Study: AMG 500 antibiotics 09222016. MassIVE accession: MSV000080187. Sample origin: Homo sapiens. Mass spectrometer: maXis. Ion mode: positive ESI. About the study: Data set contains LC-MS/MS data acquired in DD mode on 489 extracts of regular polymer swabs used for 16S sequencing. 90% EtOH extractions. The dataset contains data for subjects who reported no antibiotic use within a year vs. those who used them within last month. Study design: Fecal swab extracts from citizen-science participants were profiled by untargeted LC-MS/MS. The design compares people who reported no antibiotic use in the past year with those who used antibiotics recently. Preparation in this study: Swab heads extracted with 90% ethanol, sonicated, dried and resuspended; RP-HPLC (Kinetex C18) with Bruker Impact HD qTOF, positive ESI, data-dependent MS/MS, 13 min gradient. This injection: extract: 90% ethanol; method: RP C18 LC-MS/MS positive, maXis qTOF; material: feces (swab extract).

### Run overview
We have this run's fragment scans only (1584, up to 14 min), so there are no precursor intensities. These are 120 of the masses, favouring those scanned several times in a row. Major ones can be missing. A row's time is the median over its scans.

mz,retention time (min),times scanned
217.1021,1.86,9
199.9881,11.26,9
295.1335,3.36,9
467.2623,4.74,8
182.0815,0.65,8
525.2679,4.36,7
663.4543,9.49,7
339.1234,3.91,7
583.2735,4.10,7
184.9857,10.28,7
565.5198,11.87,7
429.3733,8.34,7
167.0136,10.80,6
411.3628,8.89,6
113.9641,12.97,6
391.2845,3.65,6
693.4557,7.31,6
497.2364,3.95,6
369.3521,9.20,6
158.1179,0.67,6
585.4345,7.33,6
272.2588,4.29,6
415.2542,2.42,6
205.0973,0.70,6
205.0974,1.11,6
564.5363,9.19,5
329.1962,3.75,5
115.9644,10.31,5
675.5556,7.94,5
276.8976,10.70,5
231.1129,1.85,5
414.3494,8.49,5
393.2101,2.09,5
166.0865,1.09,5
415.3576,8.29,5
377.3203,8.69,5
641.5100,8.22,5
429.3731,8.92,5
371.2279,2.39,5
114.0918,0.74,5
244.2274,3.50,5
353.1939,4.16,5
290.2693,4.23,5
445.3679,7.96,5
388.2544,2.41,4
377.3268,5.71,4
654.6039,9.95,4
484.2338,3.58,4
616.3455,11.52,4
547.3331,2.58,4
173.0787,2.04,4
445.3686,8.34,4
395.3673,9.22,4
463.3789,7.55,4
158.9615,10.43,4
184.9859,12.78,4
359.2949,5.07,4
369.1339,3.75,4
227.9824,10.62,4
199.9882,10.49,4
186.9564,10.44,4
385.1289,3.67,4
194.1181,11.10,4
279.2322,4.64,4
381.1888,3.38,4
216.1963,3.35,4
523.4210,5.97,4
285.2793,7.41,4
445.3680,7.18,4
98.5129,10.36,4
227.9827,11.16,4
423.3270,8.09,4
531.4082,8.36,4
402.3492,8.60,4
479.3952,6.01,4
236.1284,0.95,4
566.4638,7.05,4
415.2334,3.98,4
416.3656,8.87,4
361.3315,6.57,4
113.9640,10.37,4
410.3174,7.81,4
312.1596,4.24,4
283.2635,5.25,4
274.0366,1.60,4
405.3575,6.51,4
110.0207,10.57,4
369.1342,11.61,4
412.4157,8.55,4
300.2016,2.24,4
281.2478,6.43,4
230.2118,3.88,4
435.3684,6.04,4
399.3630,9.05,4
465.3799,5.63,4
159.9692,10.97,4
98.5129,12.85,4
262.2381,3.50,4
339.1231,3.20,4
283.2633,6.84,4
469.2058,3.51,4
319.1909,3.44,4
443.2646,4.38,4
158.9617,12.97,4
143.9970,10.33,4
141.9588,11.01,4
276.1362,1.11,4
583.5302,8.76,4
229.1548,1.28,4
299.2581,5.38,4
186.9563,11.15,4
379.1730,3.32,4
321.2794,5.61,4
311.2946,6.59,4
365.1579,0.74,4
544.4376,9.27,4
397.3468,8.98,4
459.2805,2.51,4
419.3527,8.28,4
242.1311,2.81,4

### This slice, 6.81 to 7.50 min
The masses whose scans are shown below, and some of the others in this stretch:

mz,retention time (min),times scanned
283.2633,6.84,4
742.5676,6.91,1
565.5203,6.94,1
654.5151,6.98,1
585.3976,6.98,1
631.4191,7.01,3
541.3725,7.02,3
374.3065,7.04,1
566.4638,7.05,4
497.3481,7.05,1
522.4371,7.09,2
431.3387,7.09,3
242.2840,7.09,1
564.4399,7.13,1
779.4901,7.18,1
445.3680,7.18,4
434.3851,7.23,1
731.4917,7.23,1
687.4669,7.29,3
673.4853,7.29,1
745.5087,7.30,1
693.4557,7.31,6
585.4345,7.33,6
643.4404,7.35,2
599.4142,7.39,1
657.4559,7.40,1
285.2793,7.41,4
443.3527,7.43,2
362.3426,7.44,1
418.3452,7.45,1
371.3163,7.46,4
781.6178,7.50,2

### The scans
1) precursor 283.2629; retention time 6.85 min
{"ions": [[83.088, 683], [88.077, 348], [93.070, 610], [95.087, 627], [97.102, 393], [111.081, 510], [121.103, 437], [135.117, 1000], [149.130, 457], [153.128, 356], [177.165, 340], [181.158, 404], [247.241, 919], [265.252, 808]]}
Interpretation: Composition C18H35O2+; not identified further. This scan alone may not settle the call.

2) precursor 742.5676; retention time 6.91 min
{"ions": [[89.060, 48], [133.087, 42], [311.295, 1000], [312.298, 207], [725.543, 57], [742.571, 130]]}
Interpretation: [M+NH4]+ of C38H76O12; a weak lead is CCCCCCCCCCCCCCCCCC(=O)OCCOCCOCCOCCOCCOCCOCCOCCOCCOCCO or something close to it. Confidence 0.69. Class: Fatty Acyls.
Peak assignments: 89.060 = C4H9O2+; 133.087 = C6H13O3+; 311.295 = C20H39O2+; 725.543 = C38H77O12+ (loss of NH3); 742.571 = C38H80NO12+ (precursor)

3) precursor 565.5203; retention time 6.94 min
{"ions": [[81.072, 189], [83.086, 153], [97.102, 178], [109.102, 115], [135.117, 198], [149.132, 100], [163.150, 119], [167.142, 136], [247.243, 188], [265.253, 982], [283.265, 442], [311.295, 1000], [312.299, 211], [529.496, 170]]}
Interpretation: Composition C36H69O4+; not identified further. Confidence 1.00.
Peak assignments: 83.086 = C6H11+; 135.117 = C10H15+; 247.243 = C18H31+; 265.253 = C18H33O+; 311.295 = C20H39O2+

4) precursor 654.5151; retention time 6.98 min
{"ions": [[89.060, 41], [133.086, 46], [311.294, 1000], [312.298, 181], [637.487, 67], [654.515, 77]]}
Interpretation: [M+NH4]+ of C34H68O10; probably CCCCCCCCCCCCCCCCCC(=O)OCCOCCOCCOCCOCCOCCOCCOCCO or a near isomer. Confidence 0.74.
Peak assignments: 311.294 = C20H39O2+; 654.515 = C34H72NO10+ (precursor)

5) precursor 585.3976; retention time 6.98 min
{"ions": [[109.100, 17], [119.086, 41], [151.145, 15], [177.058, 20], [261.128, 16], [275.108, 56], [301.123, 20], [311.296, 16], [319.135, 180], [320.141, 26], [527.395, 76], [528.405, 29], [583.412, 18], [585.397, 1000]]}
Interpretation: Composition C30H58NaO9+; not identified further.

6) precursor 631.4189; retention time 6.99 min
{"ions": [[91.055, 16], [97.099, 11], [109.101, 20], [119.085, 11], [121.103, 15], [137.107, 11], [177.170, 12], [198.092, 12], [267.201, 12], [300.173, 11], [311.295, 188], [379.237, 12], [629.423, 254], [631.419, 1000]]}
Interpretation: Small ions: 109.101 C8H13+, 91.055 C7H7+. No confident formula. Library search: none.

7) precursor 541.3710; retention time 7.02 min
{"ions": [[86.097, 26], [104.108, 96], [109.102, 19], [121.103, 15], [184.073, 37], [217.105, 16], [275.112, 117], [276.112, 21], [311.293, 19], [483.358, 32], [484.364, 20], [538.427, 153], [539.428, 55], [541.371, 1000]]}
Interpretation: Small ions: 109.102 C8H13+, 86.097 C5H12N+. No confident formula. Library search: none.

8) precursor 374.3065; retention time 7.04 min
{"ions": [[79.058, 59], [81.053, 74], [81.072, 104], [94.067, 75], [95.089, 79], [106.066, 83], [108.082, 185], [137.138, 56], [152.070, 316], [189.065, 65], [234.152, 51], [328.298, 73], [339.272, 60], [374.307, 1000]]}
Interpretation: Small ions: 106.066 C7H8N+. No confident formula. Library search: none.

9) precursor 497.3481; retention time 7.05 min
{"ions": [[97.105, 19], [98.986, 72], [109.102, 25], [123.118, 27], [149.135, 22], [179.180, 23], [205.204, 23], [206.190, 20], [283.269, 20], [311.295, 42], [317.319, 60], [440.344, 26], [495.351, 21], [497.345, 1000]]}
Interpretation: Small ions: 109.102 C8H13+. No confident formula. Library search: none.

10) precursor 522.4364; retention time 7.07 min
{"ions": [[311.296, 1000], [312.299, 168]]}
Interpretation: Composition C28H60NO7+; not identified further. Some main peaks are unassigned, so the spectrum may be mixed.

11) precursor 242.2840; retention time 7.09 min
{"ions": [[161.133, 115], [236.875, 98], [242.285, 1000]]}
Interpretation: Tentative composition C16H36N+. This scan alone may not settle the call.

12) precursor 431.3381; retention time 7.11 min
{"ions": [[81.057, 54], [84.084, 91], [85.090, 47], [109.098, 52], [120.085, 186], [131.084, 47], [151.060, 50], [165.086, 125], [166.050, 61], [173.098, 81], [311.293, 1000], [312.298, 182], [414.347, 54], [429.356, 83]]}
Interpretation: Small ions: 166.050 C8H8NO3+, 151.060 C5H11O5+. No confident formula. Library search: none.

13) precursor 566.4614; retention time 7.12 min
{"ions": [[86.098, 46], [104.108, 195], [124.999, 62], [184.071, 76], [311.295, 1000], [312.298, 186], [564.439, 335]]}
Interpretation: [M+NH4]+ of C30H60O8; a weak lead is CCCCCCCCCCCCCCCCCC(=O)OCCOCCOCCOCCOCCOCCO or something close to it. Confidence 0.63. Class: Fatty Acyls. This scan alone may not settle the call.
Peak assignments: 311.295 = C20H39O2+

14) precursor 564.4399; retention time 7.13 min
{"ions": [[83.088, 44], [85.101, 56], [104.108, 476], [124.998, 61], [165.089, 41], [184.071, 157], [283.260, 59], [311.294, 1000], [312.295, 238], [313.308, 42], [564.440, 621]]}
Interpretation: Tentative composition C30H63NO6P+.

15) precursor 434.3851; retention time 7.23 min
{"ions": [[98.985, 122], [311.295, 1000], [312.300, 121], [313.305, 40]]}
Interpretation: Composition C24H52NO5+; not identified further. Some main peaks are unassigned, so the spectrum may be mixed.

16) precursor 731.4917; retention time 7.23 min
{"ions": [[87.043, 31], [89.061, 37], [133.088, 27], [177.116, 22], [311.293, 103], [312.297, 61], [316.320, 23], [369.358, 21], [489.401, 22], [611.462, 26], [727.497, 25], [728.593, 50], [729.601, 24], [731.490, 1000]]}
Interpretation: Tentative composition C37H72NaO12+. Another ion of the same compound would help confirm this.

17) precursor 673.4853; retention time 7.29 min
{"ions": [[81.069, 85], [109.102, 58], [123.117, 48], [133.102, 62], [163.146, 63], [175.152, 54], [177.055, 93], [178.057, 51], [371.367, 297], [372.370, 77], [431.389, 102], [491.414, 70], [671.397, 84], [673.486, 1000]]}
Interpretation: Small ions: 123.117 C9H15+, 109.102 C8H13+. No confident formula. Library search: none.

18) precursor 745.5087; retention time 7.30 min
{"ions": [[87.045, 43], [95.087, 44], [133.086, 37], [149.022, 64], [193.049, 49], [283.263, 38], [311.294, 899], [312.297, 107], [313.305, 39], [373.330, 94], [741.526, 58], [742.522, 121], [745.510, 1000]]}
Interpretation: [M+Na]+ of C38H74O12; probably CCCCCCCCCCCCCCCCCC(=O)OCCOCCOCCOCCOCCOCCOCCOCCOCCOC(C)=O or a near isomer. Confidence 0.71.
Peak assignments: 87.045 = C4H7O2+; 133.086 = C6H13O3+; 283.263 = C18H35O2+; 311.294 = C20H39O2+; 745.510 = C38H74NaO12+ (precursor)

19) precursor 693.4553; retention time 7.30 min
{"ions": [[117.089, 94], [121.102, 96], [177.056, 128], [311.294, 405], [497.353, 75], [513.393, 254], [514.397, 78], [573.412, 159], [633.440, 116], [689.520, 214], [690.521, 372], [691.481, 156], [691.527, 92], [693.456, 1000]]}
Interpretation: Precursor loses C6H12O6 to 513.393. Small ions: 121.102 C9H13+. No confident formula. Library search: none.

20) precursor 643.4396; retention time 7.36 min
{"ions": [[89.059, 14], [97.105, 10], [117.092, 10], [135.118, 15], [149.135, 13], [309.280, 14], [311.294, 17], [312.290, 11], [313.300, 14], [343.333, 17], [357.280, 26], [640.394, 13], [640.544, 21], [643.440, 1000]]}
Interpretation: Tentative composition C33H64NaO10+. Another ion of the same compound would help confirm this.

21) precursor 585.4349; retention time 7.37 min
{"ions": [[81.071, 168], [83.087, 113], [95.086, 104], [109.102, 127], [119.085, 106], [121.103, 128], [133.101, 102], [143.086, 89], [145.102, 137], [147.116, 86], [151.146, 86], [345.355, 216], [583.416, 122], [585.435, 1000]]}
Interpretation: Small ions: 145.102 C11H13+, 119.085 C9H11+, 109.102 C8H13+, 95.086 C7H11+. No confident formula. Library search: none.

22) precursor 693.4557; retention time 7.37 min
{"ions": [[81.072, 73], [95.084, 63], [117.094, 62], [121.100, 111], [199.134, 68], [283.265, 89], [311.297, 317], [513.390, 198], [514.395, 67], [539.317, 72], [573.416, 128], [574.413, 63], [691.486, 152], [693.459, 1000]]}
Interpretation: No confident formula. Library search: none.

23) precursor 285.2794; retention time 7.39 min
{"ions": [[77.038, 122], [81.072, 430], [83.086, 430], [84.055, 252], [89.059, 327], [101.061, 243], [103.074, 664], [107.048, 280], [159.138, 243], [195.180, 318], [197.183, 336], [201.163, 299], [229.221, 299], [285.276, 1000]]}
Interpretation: Composition C18H37O2+; not identified further. This scan alone may not settle the call.

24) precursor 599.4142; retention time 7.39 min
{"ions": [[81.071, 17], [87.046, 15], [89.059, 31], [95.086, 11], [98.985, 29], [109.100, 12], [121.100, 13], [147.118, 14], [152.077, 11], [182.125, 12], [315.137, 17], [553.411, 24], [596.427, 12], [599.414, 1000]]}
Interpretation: Tentative composition C33H59O9+. This scan alone may not settle the call.

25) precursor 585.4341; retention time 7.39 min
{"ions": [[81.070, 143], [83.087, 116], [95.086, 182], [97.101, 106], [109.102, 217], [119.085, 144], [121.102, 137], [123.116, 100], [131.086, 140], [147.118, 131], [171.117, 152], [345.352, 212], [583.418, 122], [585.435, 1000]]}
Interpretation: Tentative composition C31H62NaO8+. Confidence 0.55.
Peak assignments: 81.070 = C6H9+; 95.086 = C7H11+; 97.101 = C7H13+; 109.102 = C8H13+; 119.085 = C9H11+; 121.102 = C9H13+; 123.116 = C9H15+; 131.086 = C10H11+; 171.117 = C13H15+; 585.435 = C31H62NaO8+ (precursor)

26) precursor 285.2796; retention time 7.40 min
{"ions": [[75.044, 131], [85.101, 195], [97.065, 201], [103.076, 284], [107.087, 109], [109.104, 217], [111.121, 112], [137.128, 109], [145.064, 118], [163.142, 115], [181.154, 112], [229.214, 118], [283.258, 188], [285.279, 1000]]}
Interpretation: Tentative composition C18H37O2+.

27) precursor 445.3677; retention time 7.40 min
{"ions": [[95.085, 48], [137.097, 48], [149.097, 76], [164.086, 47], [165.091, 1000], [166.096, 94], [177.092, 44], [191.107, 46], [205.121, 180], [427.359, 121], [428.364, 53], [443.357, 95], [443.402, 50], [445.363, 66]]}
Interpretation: Tentative composition C29H49O3+. Confidence 0.72.
Peak assignments: 95.085 = C7H11+; 137.097 = C9H13O+; 149.097 = C10H13O+; 165.091 = C10H13O2+; 177.092 = C11H13O2+; 191.107 = C12H15O2+; 427.359 = C29H47O2+ (loss of H2O)
Possible structures for C29H48O3 [M+H]+ (probability): 0.07 Cc1c(C)c2c(c(C)c1O)CC(=O)C(C)(CCCC(C)CCCC(C)CCCC(C)C)O2; 0.06 Cc1c(C)c2c(c(C)c1O)CCC(C)(CCCC(C)CCCC(C)CCCC1(C)CO1)O2 (in silico); 0.05 Cc1c(C)c2c(c(C)c1O)CCC(C)(CCCC(C)CCCC(C)CCCC(C)C=O)O2 (in silico); 0.82 not listed

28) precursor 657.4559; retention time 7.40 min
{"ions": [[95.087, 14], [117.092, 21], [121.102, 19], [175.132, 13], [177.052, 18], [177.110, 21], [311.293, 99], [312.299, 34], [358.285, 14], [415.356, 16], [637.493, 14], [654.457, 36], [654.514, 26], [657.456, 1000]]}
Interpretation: Composition C34H66NaO10+; not identified further. This scan alone may not settle the call.

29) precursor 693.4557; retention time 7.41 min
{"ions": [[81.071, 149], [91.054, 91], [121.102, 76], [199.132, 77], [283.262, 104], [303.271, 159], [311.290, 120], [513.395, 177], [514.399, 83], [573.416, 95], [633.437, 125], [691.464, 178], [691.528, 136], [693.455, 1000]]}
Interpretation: Small ions: 121.102 C9H13+, 91.054 C7H7+. Often a marker: 91.054 (benzyl or tropylium); isomers are possible. No confident formula. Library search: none.

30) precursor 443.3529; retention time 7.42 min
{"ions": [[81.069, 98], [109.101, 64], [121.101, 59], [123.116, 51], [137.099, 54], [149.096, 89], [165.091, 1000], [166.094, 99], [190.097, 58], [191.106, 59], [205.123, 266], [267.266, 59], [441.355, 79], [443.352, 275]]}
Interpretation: Tentative composition C29H47O3+. Confidence 0.80.
Peak assignments: 109.101 = C8H13+; 121.101 = C9H13+; 149.096 = C10H13O+; 165.091 = C10H13O2+; 205.123 = C13H17O2+; 443.352 = C29H47O3+ (precursor)

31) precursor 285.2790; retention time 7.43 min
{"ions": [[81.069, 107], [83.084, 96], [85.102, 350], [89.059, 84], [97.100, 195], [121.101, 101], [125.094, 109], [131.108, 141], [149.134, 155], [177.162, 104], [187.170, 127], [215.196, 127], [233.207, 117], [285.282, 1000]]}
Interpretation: Small ions: 85.102 C6H13+. No confident formula. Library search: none.

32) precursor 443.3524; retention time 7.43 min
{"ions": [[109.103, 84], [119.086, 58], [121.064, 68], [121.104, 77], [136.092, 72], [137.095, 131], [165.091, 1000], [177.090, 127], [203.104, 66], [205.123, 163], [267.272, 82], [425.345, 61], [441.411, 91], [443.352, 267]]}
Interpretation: Likely formula C29H46O3 ([M+H]+, ion C29H47O3+). Confidence 0.81.
Peak assignments: 119.086 = C9H11+; 165.091 = C10H13O2+; 177.090 = C11H13O2+; 205.123 = C13H17O2+; 443.352 = C29H47O3+ (precursor)

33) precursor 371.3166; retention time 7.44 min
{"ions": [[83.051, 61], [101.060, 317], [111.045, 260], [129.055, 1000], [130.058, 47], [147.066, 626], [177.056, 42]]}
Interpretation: [M+H]+ of C22H42O4, probably Di(2-ethylhexyl) adipate, CCCCC(CC)COC(=O)CCCCC(=O)OCC(CC)CCCC. Confidence 0.85. Class: Fatty Acyls.
Peak assignments: 101.060 = C5H9O2+; 111.045 = C6H7O2+; 129.055 = C6H9O3+; 147.066 = C6H11O4+
Possible structures for C22H42O4 [M+H]+ (probability): 0.85 Di(2-ethylhexyl) adipate, CCCCC(CC)COC(=O)CCCCC(=O)OCC(CC)CCCC; 0.15 not listed

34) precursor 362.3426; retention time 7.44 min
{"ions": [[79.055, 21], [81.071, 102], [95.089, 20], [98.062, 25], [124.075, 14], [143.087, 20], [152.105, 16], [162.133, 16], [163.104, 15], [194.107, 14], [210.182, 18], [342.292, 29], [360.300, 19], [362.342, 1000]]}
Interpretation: No confident formula. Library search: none.

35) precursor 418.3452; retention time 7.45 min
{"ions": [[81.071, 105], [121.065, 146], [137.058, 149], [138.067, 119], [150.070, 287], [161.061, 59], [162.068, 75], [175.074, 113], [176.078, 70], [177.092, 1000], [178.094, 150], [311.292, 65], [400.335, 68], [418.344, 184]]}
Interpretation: Small ions: 121.065 C8H9O+. Formula candidates: C23H49NO3P+ 0.12. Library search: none.

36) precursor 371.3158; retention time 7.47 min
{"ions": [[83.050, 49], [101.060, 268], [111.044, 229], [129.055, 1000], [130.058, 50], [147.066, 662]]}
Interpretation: [M+H]+, C22H42O4, CCCCC(CC)COC(=O)CCCCC(=O)OCC(CC)CCCC, Di(2-ethylhexyl) adipate [level 2] A positional isomer or stereoisomer could give the same spectrum.
Peak assignments: 101.060 = C5H9O2+; 111.044 = C6H7O2+; 129.055 = C6H9O3+; 147.066 = C6H11O4+

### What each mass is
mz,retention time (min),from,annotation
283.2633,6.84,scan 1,probably C18H35O2+
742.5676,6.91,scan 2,"tentatively CCCCCCCCCCCCCCCCCC(=O)OCCOCCOCCOCCOCCOCCOCCOCCOCCOCCO or an isomer, C38H76O12 [M+NH4]+, usually a lab contaminant"
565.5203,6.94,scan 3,C36H69O4+
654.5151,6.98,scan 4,"likely CCCCCCCCCCCCCCCCCC(=O)OCCOCCOCCOCCOCCOCCOCCOCCO or an isomer, C34H68O10 [M+NH4]+, usually a lab contaminant"
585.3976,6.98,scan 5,probably C30H58NaO9+
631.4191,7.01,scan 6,no label
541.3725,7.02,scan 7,no label
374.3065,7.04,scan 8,no label
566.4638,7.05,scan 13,"tentatively CCCCCCCCCCCCCCCCCC(=O)OCCOCCOCCOCCOCCOCCO or an isomer, C30H60O8 [M+NH4]+, usually a lab contaminant"
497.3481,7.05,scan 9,no label
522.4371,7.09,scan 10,probably C28H60NO7+ (the spectrum may be mixed)
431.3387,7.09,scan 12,no label
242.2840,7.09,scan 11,tentatively C16H36N+
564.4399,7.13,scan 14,tentatively C30H63NO6P+
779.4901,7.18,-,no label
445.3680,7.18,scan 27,tentatively C29H49O3+
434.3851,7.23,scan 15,probably C24H52NO5+ (the spectrum may be mixed)
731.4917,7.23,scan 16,tentatively C37H72NaO12+
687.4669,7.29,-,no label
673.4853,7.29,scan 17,no label
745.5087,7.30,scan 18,"likely CCCCCCCCCCCCCCCCCC(=O)OCCOCCOCCOCCOCCOCCOCCOCCOCCOC(C)=O or an isomer, C38H74O12 [M+Na]+, usually a lab contaminant"
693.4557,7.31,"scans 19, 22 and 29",no label
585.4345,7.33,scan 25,tentatively C31H62NaO8+
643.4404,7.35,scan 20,tentatively C33H64NaO10+
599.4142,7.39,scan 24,tentatively C33H59O9+
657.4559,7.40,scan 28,probably C34H66NaO10+
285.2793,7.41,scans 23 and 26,probably C18H37O2+
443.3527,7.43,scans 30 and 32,probably C29H46O3 [M+H]+
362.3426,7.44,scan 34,no label
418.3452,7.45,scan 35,no label
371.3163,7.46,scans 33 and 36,"likely Di(2-ethylhexyl) adipate, C22H42O4 [M+H]+, usually a lab contaminant"
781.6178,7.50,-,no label